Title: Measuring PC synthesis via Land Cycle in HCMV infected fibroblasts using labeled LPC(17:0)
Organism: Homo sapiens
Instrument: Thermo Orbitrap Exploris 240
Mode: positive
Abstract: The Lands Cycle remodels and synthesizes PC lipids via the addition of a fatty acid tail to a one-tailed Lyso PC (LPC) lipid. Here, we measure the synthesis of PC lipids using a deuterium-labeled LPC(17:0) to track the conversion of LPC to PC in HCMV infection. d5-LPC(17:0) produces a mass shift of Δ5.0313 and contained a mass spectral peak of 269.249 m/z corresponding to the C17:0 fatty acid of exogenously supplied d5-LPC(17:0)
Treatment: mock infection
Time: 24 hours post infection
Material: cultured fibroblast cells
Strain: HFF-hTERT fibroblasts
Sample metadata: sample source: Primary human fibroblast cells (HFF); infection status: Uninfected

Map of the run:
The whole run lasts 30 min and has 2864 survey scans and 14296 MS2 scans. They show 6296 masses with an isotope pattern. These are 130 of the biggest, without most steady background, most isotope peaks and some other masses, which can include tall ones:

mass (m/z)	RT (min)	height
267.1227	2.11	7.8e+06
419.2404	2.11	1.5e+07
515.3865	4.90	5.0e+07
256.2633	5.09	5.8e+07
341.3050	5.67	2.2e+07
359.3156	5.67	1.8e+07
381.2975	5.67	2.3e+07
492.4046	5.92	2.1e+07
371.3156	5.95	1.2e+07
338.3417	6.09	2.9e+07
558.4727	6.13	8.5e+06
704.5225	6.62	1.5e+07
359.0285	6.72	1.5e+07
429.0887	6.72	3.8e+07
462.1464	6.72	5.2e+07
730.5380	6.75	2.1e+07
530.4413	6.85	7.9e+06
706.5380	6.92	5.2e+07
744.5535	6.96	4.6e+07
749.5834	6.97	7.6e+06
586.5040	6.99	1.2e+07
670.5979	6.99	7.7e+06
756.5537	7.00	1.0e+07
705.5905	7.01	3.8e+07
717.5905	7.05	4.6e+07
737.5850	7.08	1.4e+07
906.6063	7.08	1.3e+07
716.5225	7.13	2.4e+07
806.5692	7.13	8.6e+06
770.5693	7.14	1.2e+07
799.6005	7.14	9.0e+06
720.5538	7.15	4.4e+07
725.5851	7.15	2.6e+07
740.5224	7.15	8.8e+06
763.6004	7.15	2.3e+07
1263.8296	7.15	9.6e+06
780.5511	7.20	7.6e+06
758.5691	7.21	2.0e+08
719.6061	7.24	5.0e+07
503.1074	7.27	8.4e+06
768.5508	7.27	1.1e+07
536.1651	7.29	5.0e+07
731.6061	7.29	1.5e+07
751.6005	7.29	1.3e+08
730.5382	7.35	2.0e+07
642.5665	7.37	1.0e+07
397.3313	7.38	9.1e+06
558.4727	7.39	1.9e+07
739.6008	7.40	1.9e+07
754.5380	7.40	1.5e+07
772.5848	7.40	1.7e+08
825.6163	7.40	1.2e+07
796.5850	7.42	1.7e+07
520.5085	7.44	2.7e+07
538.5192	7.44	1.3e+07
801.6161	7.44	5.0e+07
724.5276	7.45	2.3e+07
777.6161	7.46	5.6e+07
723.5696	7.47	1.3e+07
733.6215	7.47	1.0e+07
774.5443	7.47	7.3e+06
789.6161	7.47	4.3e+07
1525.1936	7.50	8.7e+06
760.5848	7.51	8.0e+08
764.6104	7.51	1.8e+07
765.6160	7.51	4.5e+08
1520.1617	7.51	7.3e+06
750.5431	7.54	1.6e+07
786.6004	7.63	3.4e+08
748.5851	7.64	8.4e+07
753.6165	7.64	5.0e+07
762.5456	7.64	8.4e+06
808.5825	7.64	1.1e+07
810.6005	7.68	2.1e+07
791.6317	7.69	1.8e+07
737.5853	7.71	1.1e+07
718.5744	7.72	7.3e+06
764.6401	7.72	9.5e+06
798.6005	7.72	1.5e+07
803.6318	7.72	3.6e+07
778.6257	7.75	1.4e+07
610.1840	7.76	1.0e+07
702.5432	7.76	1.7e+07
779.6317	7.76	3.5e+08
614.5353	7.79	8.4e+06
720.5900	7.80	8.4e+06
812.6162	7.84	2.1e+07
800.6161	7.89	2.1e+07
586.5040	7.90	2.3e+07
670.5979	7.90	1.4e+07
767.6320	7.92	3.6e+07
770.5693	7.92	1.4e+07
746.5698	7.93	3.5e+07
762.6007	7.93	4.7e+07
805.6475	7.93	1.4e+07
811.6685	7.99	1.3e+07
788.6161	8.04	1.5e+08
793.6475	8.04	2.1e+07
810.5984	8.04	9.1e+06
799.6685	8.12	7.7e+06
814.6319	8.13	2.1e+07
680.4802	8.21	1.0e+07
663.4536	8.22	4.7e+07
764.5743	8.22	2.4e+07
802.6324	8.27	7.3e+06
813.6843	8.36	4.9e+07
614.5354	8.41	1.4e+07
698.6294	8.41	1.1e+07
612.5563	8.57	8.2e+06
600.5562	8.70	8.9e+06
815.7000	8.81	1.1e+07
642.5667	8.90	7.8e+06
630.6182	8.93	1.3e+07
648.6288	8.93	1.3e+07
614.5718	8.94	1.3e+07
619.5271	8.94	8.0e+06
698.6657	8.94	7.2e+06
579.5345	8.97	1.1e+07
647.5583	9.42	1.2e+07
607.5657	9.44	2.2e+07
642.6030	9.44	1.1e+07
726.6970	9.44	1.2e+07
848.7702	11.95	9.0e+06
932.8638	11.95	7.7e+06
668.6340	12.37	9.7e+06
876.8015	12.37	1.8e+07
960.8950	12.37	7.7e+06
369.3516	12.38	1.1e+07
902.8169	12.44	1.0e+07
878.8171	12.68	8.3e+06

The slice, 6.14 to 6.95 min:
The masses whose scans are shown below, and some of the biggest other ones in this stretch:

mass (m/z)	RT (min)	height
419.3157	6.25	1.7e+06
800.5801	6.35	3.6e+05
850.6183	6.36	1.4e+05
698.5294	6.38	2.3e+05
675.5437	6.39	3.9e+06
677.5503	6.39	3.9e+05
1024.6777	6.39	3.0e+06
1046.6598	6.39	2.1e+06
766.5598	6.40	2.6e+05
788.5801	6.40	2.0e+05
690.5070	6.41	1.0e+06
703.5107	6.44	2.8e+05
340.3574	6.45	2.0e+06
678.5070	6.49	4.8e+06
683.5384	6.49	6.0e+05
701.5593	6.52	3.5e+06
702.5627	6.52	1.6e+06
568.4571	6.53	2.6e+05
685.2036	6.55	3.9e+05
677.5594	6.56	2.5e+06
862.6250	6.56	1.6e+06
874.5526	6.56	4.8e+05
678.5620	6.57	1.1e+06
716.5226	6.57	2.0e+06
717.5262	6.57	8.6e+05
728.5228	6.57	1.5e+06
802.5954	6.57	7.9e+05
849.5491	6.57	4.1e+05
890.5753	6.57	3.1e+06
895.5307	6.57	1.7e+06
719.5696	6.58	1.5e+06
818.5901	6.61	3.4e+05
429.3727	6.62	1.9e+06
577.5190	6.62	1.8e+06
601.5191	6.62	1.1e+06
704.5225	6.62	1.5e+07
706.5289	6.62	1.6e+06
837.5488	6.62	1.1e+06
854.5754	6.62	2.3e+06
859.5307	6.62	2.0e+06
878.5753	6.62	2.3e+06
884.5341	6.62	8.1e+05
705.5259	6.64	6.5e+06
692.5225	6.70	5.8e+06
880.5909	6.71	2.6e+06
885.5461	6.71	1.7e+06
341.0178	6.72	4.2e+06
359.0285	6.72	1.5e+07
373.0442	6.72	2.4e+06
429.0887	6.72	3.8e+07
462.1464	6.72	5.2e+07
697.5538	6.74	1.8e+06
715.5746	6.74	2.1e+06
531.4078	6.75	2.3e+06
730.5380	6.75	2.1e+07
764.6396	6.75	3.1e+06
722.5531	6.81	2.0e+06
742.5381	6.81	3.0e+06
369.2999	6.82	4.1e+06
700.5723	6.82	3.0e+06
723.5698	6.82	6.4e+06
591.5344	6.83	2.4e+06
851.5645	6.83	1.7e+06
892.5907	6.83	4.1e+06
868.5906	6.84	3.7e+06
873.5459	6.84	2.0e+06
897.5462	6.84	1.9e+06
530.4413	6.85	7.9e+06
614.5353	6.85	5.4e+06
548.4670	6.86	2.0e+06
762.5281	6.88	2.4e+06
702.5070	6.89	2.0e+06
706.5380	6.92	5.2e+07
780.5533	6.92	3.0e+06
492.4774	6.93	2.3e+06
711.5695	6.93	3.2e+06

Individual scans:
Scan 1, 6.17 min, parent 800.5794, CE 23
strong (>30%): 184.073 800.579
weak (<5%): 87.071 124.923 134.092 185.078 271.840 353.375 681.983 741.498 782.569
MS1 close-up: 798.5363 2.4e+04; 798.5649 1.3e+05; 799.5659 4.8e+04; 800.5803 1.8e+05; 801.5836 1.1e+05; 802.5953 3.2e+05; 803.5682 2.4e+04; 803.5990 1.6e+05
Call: Likely the lipid PC 36:3;O (C44H82NO9P, [M+H]+).
Assigned peaks:
  m/z 184.073 C5H15NO4P+
  m/z 782.569 C44H81NO8P+ (H2O lost)
  m/z 800.579 precursor

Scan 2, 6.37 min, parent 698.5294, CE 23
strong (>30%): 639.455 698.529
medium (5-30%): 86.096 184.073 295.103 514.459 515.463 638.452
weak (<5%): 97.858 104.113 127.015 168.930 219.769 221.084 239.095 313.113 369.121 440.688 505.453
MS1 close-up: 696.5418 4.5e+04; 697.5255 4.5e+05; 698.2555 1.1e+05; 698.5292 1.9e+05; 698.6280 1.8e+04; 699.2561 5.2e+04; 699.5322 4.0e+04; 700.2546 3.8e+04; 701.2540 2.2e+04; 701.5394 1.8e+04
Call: Composition C37H75N2NaO6P+; not identified further. The selected precursor is its M+1 isotope peak.

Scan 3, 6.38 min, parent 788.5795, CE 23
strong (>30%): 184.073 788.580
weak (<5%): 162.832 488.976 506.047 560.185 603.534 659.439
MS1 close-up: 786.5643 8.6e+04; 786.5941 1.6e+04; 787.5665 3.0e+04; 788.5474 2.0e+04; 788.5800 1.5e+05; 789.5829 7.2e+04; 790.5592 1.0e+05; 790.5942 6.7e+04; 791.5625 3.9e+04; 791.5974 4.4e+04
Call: Ion formula probably C43H83NO9P+.
Assigned peaks:
  m/z 184.073 C5H15NO4P+
  m/z 788.580 precursor

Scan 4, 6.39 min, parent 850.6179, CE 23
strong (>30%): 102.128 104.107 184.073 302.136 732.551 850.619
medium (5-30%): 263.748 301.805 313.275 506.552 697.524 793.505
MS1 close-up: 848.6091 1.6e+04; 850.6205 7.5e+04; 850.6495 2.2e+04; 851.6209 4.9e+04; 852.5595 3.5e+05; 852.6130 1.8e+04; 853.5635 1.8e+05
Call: Unassigned.

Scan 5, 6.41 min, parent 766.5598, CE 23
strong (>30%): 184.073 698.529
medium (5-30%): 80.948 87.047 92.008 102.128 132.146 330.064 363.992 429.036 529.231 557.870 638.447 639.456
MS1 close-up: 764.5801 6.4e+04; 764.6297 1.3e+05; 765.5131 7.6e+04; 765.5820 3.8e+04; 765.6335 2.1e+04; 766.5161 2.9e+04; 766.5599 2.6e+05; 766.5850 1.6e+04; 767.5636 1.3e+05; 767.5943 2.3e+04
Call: Ion formula probably C40H81NO10P+. This scan alone may not settle the call.

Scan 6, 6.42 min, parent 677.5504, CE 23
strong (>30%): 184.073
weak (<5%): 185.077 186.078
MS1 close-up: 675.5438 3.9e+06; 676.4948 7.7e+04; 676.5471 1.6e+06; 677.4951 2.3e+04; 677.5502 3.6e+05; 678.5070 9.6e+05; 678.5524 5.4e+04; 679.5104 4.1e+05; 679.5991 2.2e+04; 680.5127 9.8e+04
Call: Tentatively the lipid SM 32:1;O2 (C37H75N2O6P, [M+H]+). The selected precursor is its M+2 isotope peak.

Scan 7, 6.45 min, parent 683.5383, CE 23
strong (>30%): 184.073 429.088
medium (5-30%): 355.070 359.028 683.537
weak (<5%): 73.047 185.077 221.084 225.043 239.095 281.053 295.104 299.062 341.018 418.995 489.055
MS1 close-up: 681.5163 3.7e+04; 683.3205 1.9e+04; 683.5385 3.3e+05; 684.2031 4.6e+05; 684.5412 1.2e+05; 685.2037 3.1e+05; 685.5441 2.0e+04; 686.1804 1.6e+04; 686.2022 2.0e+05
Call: Likely siloxane background ion. The spectrum may be mixed.

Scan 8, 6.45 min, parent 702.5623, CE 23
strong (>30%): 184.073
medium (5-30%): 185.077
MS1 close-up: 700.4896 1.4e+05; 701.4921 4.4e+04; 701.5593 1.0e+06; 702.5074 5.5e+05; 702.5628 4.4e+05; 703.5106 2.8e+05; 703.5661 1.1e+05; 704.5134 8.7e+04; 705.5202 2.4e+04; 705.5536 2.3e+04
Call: Likely the lipid SM 34:2;O2 (C39H77N2O6P, [M+H]+). The selected precursor is its M+1 isotope peak. The spectrum may be mixed.

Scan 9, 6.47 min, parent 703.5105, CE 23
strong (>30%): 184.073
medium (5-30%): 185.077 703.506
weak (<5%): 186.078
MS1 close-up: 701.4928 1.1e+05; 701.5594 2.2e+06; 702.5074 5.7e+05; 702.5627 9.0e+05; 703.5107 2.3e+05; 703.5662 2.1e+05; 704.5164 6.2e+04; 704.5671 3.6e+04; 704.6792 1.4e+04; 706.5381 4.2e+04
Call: [M+H]+ of PC 30:2, C38H72NO8P. The selected precursor is its M+1 isotope peak.

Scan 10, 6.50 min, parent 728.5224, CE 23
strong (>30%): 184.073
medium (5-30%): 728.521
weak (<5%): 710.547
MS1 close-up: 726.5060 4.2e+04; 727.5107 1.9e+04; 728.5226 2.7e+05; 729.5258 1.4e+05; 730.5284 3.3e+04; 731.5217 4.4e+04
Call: Ion C40H75NO8P+, likely [M+H]+ of C40H74NO8P; structure open. Likely class: Glycerophospholipids.
Assigned peaks:
  m/z 184.073 C5H15NO4P+
  m/z 728.521 precursor

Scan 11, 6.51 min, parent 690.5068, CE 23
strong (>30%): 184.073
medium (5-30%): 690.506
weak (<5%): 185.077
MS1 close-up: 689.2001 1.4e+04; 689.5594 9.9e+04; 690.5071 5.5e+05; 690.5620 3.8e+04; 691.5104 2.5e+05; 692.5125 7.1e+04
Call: Ion C37H73NO8P+, likely [M+H]+ of C37H72NO8P; structure open. Likely class: Glycerophospholipids.
Assigned peaks:
  m/z 184.073 C5H15NO4P+
  m/z 690.506 precursor

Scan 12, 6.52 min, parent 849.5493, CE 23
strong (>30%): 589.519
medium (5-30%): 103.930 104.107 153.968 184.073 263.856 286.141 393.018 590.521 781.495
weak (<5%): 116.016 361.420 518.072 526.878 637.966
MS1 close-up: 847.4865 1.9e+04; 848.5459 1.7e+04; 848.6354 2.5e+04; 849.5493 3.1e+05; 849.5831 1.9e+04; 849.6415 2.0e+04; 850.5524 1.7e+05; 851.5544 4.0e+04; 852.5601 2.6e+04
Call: Tentatively the lipid PI 35:2 (C44H81O13P, [M+H]+). This scan alone may not settle the call.
Assigned peaks:
  m/z 589.519 C38H69O4+

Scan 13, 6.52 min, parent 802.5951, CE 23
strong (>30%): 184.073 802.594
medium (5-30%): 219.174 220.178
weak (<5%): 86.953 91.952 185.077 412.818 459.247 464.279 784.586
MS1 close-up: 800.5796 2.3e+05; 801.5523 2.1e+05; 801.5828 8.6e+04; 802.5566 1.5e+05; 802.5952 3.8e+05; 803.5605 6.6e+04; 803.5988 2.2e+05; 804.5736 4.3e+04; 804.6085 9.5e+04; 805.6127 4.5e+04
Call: Likely the lipid PC 36:2;O (C44H84NO9P, [M+H]+).
Assigned peaks:
  m/z 184.073 C5H15NO4P+
  m/z 219.174 C15H23O+
  m/z 802.594 precursor

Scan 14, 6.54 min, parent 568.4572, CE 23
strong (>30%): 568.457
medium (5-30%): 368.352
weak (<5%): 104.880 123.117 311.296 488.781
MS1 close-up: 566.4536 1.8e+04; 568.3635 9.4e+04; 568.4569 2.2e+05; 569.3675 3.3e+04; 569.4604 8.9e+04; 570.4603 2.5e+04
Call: Ion C33H62NO6+, likely [M+H]+ of C33H61NO6; structure open.
Assigned peaks:
  m/z 123.117 C9H15+
  m/z 368.352 C23H46NO2+
  m/z 568.457 precursor
Ranked candidates for C33H61NO6 [M+H]+:
  CCCCCCCCCCCCCCCCCC(=O)OCCN1C(C)(C)CC(OC(=O)CCC(=O)O)CC1(C)C (in silico): 0.21
  not listed: 0.79

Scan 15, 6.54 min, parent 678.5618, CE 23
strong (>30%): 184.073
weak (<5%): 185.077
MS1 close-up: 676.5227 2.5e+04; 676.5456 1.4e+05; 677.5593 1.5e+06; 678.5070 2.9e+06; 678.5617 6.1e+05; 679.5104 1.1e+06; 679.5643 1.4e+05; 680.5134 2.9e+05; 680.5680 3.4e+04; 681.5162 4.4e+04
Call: Likely the lipid SM 32:0;O2 (C37H77N2O6P, [M+H]+). The selected precursor is its M+1 isotope peak. The spectrum may be mixed.

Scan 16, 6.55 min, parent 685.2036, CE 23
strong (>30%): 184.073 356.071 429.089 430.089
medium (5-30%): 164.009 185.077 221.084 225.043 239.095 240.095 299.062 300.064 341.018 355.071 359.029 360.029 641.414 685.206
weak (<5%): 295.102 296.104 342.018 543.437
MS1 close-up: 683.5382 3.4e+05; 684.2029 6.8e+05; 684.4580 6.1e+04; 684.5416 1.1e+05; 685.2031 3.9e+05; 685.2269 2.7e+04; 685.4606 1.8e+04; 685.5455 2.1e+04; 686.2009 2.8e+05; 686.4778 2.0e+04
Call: Likely siloxane background ion. This scan alone may not settle the call.

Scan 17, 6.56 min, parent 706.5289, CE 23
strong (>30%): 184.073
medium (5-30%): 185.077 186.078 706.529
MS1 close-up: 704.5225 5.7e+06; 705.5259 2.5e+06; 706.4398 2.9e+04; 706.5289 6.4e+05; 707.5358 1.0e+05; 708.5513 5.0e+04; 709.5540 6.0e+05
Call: Likely the lipid PC 30:1 (C38H74NO8P, [M+H]+). The selected precursor is its M+2 isotope peak.

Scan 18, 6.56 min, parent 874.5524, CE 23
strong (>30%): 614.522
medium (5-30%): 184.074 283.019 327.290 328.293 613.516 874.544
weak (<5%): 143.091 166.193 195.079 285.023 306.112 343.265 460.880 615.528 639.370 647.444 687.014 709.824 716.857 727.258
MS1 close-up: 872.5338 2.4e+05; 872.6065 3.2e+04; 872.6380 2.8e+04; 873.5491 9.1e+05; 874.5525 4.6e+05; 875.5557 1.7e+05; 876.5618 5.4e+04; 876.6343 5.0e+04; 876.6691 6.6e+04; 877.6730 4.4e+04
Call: Composition C46H82O13P+; not identified further. The selected precursor is its M+1 isotope peak.

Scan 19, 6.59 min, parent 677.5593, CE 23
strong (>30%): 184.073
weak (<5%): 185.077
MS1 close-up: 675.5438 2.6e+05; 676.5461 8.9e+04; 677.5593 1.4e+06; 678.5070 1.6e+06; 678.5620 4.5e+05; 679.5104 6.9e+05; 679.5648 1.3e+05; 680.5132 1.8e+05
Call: Likely the lipid SM 32:0;O2 (C37H77N2O6P, [M+H]+).
Assigned peaks:
  m/z 184.073 C5H15NO4P+

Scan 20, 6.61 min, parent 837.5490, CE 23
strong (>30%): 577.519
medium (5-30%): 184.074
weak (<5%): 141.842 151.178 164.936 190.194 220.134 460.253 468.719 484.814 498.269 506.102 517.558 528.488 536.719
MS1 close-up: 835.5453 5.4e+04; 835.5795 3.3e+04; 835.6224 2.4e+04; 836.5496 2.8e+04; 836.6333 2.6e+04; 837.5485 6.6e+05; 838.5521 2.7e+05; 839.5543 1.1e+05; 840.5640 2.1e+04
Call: Ion formula probably C43H82O13P+. Likely class: Glycerophospholipids.
Assigned peaks:
  m/z 577.519 C37H69O4+

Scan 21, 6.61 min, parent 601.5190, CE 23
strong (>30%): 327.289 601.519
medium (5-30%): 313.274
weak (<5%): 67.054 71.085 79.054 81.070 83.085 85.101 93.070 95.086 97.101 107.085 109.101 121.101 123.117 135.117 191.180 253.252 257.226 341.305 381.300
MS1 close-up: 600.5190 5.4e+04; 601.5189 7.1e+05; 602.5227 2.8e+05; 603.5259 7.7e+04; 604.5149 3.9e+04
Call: Ion formula probably C39H69O4+.
Assigned peaks:
  m/z 71.085 C5H11+
  m/z 81.070 C6H9+
  m/z 83.085 C6H11+
  m/z 93.070 C7H9+
  m/z 95.086 C7H11+
  m/z 107.085 C8H11+
  m/z 109.101 C8H13+
  m/z 121.101 C9H13+
  m/z 135.117 C10H15+
  m/z 191.180 C14H23+
  m/z 253.252 C17H33O+
  m/z 257.226 C19H29+
  m/z 313.274 C19H37O3+
  m/z 327.289 C20H39O3+
  m/z 341.305 C21H41O3+
  m/z 381.300 C23H41O4+
  m/z 601.519 precursor

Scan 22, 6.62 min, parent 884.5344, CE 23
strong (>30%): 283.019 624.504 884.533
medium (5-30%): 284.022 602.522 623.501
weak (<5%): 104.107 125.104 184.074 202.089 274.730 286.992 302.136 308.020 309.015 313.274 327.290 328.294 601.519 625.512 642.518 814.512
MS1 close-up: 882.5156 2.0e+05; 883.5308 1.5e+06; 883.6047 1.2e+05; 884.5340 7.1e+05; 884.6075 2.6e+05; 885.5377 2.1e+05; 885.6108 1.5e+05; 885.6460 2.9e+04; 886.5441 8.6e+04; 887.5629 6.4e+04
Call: Likely the lipid PI 36:3 (C45H81O13P, [M+Na]+). The selected precursor is its M+1 isotope peak.

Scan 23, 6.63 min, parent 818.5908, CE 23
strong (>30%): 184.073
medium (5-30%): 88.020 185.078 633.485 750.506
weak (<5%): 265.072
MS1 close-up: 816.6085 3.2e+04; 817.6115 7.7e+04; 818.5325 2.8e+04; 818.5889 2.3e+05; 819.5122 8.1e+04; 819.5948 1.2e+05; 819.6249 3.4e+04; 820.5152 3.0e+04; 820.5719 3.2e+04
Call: Likely the lipid PC 36:2;O2 (C44H84NO10P, [M+H]+).
Assigned peaks:
  m/z 184.073 C5H15NO4P+
  m/z 633.485 C35H70O7P+

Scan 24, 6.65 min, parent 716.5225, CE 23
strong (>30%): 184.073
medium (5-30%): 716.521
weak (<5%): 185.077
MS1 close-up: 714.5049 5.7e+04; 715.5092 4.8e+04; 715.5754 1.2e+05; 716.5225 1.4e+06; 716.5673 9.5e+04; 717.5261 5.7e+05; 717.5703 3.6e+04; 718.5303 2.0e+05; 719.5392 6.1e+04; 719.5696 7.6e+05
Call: Ion C39H75NO8P+, likely [M+H]+ of C39H74NO8P; structure open. Likely class: Glycerophospholipids.
Assigned peaks:
  m/z 184.073 C5H15NO4P+
  m/z 716.521 precursor

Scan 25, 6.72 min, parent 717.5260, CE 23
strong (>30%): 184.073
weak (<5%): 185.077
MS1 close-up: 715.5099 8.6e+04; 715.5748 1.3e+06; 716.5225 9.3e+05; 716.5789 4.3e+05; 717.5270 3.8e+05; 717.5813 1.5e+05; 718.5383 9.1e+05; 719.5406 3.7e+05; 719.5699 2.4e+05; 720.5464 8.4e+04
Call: Ion formula probably C39H75NO8P+.

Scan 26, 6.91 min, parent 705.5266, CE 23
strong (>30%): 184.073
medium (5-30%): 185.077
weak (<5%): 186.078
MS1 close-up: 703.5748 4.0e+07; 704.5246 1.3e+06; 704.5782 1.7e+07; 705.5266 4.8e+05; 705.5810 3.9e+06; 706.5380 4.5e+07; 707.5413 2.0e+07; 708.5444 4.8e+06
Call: Likely the lipid PE 33:1 (C38H74NO8P, [M+H]+). The selected precursor is its M+1 isotope peak. The spectrum may be mixed.

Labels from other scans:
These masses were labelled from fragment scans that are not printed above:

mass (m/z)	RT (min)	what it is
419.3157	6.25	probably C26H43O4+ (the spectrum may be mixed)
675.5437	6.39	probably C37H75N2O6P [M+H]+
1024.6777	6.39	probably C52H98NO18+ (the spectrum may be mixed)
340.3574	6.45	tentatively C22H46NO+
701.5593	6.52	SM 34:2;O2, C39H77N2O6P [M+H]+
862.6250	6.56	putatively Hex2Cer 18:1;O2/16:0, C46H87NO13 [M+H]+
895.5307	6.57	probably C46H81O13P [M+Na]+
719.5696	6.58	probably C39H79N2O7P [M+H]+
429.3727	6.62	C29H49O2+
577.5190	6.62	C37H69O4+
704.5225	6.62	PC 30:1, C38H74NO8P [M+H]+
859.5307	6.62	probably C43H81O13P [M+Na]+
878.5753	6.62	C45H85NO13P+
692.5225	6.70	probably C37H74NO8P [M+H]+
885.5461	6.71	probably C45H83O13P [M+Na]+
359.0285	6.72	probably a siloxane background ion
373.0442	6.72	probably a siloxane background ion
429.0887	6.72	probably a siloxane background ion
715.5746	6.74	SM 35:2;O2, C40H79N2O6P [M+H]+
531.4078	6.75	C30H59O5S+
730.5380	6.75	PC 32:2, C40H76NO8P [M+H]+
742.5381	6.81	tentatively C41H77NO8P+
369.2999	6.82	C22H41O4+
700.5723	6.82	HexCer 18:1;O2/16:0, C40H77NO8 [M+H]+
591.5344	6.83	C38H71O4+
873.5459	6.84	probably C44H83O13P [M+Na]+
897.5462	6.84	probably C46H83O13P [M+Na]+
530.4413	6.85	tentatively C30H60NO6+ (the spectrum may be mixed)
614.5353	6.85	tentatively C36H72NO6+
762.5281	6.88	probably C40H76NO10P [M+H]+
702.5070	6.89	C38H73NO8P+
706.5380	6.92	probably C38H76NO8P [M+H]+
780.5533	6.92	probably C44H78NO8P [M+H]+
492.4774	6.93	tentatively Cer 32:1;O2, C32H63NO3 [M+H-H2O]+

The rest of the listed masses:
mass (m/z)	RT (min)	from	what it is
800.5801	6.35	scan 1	likely PC 36:3;O, C44H82NO9P [M+H]+
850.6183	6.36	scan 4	unassigned
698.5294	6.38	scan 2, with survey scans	probably an isotope peak of 697.5255
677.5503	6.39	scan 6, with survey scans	probably an isotope peak of 675.5437
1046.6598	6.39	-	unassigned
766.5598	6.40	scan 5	tentatively C40H81NO10P+
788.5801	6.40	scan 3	tentatively C43H83NO9P+
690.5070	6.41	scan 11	probably C37H72NO8P [M+H]+
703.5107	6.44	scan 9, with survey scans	probably an isotope peak of 702.5074
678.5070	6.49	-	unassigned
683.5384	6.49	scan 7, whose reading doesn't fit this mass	unassigned
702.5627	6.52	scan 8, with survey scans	probably an isotope peak of 701.5593
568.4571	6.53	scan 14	probably C33H61NO6 [M+H]+
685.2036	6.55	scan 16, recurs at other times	probably a siloxane background ion (perhaps background, or a peak's tail)
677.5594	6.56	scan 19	likely SM 32:0;O2, C37H77N2O6P [M+H]+
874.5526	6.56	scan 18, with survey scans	probably an isotope peak of 873.5490
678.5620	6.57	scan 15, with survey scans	probably an isotope peak of 677.5594
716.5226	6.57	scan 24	probably C39H74NO8P [M+H]+
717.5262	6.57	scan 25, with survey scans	probably an isotope peak of 716.5226
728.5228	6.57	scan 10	probably C40H74NO8P [M+H]+
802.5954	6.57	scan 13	likely PC 36:2;O, C44H84NO9P [M+H]+
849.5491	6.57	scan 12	tentatively PI 35:2, C44H81O13P [M+H]+
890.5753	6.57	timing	probably [M+NH4]+ of the molecule that gives 895.5307 (C46H81O13P)
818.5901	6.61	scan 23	likely PC 36:2;O2, C44H84NO10P [M+H]+
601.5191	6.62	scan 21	tentatively C39H69O4+
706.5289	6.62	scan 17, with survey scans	probably an isotope peak of 704.5225
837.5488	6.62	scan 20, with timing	probably [M+H]+ of the molecule that gives 859.5307 (C43H81O13P)
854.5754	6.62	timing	probably [M+NH4]+ of the molecule that gives 859.5307 (C43H81O13P)
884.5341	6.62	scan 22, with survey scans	probably an isotope peak of 883.5308
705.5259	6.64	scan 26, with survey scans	probably an isotope peak of 704.5225
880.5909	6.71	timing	probably [M+NH4]+ of the molecule that gives 885.5461 (C45H83O13P)
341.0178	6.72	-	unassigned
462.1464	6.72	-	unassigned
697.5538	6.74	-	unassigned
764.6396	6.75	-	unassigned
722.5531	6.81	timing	probably [M+Na]+ of the molecule that gives 700.5723 (HexCer 18:1;O2/16:0)
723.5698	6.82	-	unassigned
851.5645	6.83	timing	probably [M+H]+ of the molecule that gives 873.5459 (C44H83O13P)
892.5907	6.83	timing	probably [M+NH4]+ of the molecule that gives 897.5462 (C46H83O13P)
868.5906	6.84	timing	probably [M+NH4]+ of the molecule that gives 873.5459 (C44H83O13P)
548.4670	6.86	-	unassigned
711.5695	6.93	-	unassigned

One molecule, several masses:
- At 6.57 min, 2 masses probably come from one molecule, C46H81O13P: 895.5307 [M+Na]+ and 890.5753 [M+NH4]+.
- At 6.62 min, 3 masses probably come from one molecule, C43H81O13P: 859.5307 [M+Na]+, 837.5488 [M+H]+ and 854.5754 [M+NH4]+.
- At 6.71 min, 2 masses probably come from one molecule, C45H83O13P: 885.5461 [M+Na]+ and 880.5909 [M+NH4]+.
- At 6.82 min, 2 masses probably come from one molecule, HexCer 18:1;O2/16:0 (C40H77NO8): 700.5723 [M+H]+ and 722.5531 [M+Na]+.
- At 6.84 min, 3 masses probably come from one molecule, C44H83O13P: 873.5459 [M+Na]+, 851.5645 [M+H]+ and 868.5906 [M+NH4]+.
- At 6.84 min, 2 masses probably come from one molecule, C46H83O13P: 897.5462 [M+Na]+ and 892.5907 [M+NH4]+.